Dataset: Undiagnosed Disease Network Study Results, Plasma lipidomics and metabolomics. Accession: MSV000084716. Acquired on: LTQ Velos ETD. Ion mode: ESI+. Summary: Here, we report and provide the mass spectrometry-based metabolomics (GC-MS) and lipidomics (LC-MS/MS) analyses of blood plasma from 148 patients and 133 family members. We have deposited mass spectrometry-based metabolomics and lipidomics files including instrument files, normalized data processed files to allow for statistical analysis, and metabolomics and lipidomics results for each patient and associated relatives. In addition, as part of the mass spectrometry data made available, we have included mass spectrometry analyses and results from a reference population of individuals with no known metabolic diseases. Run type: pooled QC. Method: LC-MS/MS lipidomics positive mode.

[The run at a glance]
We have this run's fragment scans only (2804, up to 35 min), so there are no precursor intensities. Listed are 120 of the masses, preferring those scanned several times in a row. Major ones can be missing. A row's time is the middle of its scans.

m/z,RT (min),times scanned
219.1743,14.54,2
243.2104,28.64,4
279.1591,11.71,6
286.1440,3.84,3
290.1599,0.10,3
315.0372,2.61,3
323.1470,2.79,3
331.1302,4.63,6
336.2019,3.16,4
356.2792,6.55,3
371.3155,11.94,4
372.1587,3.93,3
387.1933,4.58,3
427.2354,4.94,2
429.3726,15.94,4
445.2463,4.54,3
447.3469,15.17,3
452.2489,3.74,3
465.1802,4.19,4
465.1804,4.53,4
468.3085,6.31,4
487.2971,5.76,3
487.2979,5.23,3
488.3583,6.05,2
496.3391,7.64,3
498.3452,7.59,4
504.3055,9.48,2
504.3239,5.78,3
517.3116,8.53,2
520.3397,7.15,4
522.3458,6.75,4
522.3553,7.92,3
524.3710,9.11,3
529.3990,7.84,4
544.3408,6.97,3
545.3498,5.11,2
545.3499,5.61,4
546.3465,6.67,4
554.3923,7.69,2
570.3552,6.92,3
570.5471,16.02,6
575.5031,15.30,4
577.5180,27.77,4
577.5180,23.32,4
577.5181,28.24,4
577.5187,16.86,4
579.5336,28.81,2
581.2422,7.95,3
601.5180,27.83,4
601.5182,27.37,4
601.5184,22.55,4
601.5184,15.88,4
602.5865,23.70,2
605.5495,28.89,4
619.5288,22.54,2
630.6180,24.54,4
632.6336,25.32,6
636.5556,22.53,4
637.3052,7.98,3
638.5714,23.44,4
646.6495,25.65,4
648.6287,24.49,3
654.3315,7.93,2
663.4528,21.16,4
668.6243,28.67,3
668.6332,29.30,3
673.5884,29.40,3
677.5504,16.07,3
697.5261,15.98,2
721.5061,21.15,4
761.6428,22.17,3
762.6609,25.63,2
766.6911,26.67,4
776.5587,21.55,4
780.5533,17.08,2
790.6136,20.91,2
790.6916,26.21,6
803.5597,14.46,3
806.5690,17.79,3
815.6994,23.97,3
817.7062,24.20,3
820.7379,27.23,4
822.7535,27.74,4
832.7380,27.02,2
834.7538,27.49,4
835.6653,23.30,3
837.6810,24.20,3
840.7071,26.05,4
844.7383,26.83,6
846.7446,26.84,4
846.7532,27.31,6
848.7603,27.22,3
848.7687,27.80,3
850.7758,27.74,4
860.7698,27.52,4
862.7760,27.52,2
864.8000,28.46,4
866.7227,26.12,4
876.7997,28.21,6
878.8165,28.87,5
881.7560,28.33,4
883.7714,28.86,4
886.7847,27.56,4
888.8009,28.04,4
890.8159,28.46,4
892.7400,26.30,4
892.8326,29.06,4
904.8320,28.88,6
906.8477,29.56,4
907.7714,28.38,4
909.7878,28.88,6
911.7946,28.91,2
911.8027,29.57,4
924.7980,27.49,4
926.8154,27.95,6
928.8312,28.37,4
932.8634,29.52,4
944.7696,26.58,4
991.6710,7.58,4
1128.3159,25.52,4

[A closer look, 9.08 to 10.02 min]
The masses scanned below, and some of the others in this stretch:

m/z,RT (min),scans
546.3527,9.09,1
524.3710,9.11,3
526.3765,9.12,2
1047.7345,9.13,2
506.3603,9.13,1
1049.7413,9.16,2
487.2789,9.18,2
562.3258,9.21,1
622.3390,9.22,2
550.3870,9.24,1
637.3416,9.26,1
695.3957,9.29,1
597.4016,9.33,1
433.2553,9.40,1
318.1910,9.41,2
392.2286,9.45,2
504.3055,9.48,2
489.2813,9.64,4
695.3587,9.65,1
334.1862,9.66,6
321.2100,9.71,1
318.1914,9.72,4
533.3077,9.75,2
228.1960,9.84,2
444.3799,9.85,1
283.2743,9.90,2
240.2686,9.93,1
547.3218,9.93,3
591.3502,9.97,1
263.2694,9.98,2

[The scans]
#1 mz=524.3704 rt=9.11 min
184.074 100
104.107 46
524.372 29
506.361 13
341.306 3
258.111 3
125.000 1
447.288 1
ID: [M+H]+ of LPC 18:0, C26H54NO7P (rule-based lipid annotation).
Fragment ions:
  104.107: C5H14NO+
  184.074: C5H15NO4P+
  506.361: C26H53NO6P+ (H2O lost)
  524.372: C26H55NO7P+ (precursor)

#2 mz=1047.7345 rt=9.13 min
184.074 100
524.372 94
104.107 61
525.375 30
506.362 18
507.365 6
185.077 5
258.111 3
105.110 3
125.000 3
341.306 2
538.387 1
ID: Elutes with scan 1, and the two masses fit one molecule, C26H54NO7P, as [M+H]+ there and [2M+H]+ here. That would make the ion C52H109N2O14P2+.
Fragment ions:
  104.107: C5H14NO+
  184.074: C5H15NO4P+

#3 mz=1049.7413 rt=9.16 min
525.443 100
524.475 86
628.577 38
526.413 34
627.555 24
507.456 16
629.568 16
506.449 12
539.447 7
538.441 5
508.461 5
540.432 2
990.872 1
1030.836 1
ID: Ion formula C52H109N2O14P2+; adduct and structure open. The selected precursor is its M+2 isotope peak.

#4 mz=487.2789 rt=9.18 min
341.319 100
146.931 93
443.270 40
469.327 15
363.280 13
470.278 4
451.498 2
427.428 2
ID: Best ion formula, uncertain: C23H45NaO7P+. A better scan would help confirm this.

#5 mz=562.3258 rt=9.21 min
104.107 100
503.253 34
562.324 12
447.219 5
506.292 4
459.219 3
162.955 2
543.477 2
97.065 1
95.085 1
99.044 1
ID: A weak lead: LPC 18:0, C26H54NO7P, [M+K]+. (p = 0.69).
Fragment ions:
  104.107: C5H14NO+
  503.253: C23H45KO7P+ (C3H9N lost)
  562.324: C26H54KNO7P+ (precursor)

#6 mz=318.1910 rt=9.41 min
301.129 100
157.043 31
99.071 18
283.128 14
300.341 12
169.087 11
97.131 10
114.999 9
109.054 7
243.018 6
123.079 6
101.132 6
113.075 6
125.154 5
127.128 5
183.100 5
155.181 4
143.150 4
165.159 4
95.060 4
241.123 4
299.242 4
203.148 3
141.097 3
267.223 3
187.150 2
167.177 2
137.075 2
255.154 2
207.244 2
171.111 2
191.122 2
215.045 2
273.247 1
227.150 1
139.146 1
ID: Ion formula C15H28NO6+; adduct and structure open. A better scan would help confirm this. Much of the strong signal is not assigned to this ion.

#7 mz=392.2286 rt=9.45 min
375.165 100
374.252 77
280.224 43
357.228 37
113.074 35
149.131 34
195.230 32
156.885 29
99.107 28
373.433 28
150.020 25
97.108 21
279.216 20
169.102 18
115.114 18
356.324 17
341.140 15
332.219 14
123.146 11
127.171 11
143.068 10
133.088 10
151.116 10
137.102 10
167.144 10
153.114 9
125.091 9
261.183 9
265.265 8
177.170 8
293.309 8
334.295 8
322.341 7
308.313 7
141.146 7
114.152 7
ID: Best ion formula, uncertain: C18H34NO8+. A better scan would help confirm this. Much of the strong signal is not assigned to this ion.

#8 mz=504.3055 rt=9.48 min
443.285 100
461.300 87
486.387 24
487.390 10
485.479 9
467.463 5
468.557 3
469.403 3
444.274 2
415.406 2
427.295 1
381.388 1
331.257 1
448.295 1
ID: Best ion formula, uncertain: C23H48NNaO7P+. A better scan would help confirm this.

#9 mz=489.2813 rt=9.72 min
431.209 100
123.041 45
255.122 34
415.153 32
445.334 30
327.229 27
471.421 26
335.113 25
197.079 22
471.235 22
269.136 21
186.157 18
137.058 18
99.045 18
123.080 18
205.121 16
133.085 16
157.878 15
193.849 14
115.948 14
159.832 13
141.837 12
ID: Losses from the precursor: C6H10O5 to 327.229. Fragments with one fitting formula: 123.080 C8H11O+, 99.045 C5H7O2+. No confident formula. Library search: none.

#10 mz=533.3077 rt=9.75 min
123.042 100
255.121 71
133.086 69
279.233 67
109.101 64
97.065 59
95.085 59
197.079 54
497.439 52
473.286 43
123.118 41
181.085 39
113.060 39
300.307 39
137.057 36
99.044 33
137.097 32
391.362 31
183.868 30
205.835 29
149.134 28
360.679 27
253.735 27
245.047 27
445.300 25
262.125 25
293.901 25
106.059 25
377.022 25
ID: Best ion formula, uncertain: C28H46NaO8+. (p = 0.57).
Fragment ions:
  95.085: C7H11+
  97.065: C6H9O+
  99.044: C5H7O2+
  109.101: C8H13+
  113.060: C6H9O2+
  123.042: C5H8NaO2+
  123.118: C9H15+
  137.057: C6H10NaO2+
  137.097: C9H13O+
  181.085: C10H13O3+
  197.079: C8H14NaO4+
  255.121: C11H20NaO5+
  279.233: C18H31O2+
  473.286: C26H42NaO6+ (C2H4O2 lost)

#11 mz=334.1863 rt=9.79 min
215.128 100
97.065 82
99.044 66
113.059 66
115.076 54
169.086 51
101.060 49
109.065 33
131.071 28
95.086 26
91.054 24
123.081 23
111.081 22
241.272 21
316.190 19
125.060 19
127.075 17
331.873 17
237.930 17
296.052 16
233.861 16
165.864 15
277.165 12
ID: Likely formula C15H24O7 ([M+NH4]+, ion C15H28NO7+). A better scan would help confirm this. (p = 0.75).
Fragment ions:
  91.054: C7H7+
  95.086: C7H11+
  97.065: C6H9O+
  99.044: C5H7O2+
  101.060: C5H9O2+
  109.065: C7H9O+
  111.081: C7H11O+
  113.059: C6H9O2+
  115.076: C6H11O2+
  123.081: C8H11O+
  125.060: C7H9O2+
  127.075: C7H11O2+
  131.071: C6H11O3+
  169.086: C9H13O3+
  215.128: C11H19O4+
  277.165: C13H25O6+ (C2H3NO lost)

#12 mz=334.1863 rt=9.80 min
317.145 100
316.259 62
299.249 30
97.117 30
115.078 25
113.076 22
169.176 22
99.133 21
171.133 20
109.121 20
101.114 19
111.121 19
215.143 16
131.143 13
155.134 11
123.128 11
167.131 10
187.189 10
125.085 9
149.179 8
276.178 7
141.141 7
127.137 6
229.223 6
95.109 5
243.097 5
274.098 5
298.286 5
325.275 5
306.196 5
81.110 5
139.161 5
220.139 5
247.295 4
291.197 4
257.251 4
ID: Ion formula C15H28NO7+; adduct and structure open. A better scan would help confirm this. Much of the strong signal is not assigned to this ion.

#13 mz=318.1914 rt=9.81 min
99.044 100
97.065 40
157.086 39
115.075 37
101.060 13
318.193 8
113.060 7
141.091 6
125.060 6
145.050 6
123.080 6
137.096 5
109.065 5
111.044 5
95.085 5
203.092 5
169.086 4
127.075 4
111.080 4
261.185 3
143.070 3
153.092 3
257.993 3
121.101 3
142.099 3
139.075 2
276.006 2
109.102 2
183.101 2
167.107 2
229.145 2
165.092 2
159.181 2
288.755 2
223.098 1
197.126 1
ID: Likely formula C15H24O6 ([M+NH4]+, ion C15H28NO6+). (p = 0.87).
Ranked candidates for C15H24O6 [M+NH4]+:
  CC=COC1C(C2COC(C)(C)O2)OC2OC(C)(C)OC21, p=0.11
  none of these, p=0.89
Fragment ions:
  95.085: C7H11+
  97.065: C6H9O+
  99.044: C5H7O2+
  101.060: C5H9O2+
  109.065: C7H9O+
  111.044: C6H7O2+
  113.060: C6H9O2+
  115.075: C6H11O2+
  123.080: C8H11O+
  125.060: C7H9O2+
  127.075: C7H11O2+
  137.096: C9H13O+
  141.091: C8H13O2+
  145.050: C6H9O4+
  157.086: C8H13O3+
  169.086: C9H13O3+
  203.092: C9H15O5+
  318.193: C15H28NO6+ (precursor)

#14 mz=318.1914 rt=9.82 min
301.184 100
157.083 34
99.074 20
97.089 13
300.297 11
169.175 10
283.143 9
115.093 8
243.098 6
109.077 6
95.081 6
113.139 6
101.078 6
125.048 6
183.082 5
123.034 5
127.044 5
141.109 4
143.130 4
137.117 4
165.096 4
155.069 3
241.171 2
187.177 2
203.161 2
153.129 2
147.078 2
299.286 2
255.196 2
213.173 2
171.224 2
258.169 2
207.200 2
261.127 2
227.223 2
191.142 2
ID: Ion formula C15H28NO6+; adduct and structure open. A better scan would help confirm this. Much of the strong signal is not assigned to this ion.

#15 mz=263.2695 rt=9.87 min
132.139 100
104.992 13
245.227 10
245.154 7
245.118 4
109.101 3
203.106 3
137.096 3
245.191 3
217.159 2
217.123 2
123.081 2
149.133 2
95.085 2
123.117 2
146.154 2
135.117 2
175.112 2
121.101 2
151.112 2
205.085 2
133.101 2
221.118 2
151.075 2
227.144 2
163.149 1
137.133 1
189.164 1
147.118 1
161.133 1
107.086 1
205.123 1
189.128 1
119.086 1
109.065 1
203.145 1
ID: Best ion formula, uncertain: C14H35N2O2+. (p = 0.74).
Fragment ions:
  132.139: C7H18NO+

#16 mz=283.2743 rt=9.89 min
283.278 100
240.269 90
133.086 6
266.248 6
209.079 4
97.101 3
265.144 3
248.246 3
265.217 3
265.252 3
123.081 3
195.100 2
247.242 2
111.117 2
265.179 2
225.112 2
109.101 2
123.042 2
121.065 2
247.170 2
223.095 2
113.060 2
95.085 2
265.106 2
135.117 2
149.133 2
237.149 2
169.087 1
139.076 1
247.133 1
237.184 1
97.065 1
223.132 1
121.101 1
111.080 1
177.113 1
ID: Losses from the precursor: HNCO to 240.269. Formula candidates: C17H35N2O+ 0.81. Top candidate: [M+H]+ of C17H34N2O. Under C17H35N2O+: fragments: 266.248 C17H32NO+, 240.269 C16H34N+. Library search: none.

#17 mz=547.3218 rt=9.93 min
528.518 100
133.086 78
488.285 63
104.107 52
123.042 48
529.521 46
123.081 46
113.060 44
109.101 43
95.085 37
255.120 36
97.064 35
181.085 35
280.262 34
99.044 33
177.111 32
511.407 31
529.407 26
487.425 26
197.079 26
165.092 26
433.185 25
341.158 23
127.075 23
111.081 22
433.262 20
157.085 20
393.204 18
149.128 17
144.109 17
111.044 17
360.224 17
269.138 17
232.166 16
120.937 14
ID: Fragments with one fitting formula: 165.092 C10H13O2+, 149.128 C6H17N2O2+, 133.086 C6H13O3+, 127.075 C7H11O2+, 123.081 C8H11O+, 113.060 C6H9O2+, 111.081 C7H11O+, 111.044 C6H7O2+, 109.101 C8H13+, 104.107 C5H14NO+, 95.085 C7H11+. Possible markers: 133.086 (polyethylene glycol unit), 104.107 (choline). No confident formula. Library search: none.

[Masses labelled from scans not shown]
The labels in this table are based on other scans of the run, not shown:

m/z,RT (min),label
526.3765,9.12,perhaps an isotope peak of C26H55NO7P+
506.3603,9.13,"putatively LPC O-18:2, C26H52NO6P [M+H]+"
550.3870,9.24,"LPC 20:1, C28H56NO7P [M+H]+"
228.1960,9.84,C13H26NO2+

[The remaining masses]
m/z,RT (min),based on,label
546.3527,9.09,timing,probably [M+Na]+ of the molecule that gives 524.3710 (LPC 18:0)
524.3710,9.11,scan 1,"LPC 18:0, C26H54NO7P [M+H]+"
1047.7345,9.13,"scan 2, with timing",probably [2M+H]+ of the molecule that gives 524.3710 (LPC 18:0)
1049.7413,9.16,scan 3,perhaps an isotope peak of C52H109N2O14P2+
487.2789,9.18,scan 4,tentatively C23H45NaO7P+
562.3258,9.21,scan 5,"tentatively LPC 18:0, C26H54NO7P [M+K]+"
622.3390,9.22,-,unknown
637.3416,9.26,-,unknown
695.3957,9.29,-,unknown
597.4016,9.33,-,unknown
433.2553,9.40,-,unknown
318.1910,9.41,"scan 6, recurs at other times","probably C15H28NO6+ (the spectrum may be mixed) (perhaps background, or a peak's tail)"
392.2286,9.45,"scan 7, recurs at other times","tentatively C18H34NO8+ (the spectrum may be mixed) (perhaps background, or a peak's tail)"
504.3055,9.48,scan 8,tentatively C23H48NNaO7P+
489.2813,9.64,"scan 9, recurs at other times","unknown (perhaps background, or a peak's tail)"
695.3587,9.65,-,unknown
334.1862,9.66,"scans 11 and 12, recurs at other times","probably C15H24O7 [M+NH4]+ (perhaps background, or a peak's tail)"
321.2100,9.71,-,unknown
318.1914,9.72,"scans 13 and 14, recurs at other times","probably C15H24O6 [M+NH4]+ (perhaps background, or a peak's tail)"
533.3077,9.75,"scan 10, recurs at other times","tentatively C28H46NaO8+ (perhaps background, or a peak's tail)"
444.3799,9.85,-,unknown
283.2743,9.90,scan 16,unknown
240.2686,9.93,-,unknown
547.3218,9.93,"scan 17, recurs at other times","unknown (perhaps background, or a peak's tail)"
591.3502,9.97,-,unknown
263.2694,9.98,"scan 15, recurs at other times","tentatively C14H35N2O2+ (perhaps background, or a peak's tail)"

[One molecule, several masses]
- At 9.11 min, 3 masses probably come from one molecule, LPC 18:0 (C26H54NO7P): 524.3710 [M+H]+, 546.3527 [M+Na]+ and 1047.7345 [2M+H]+.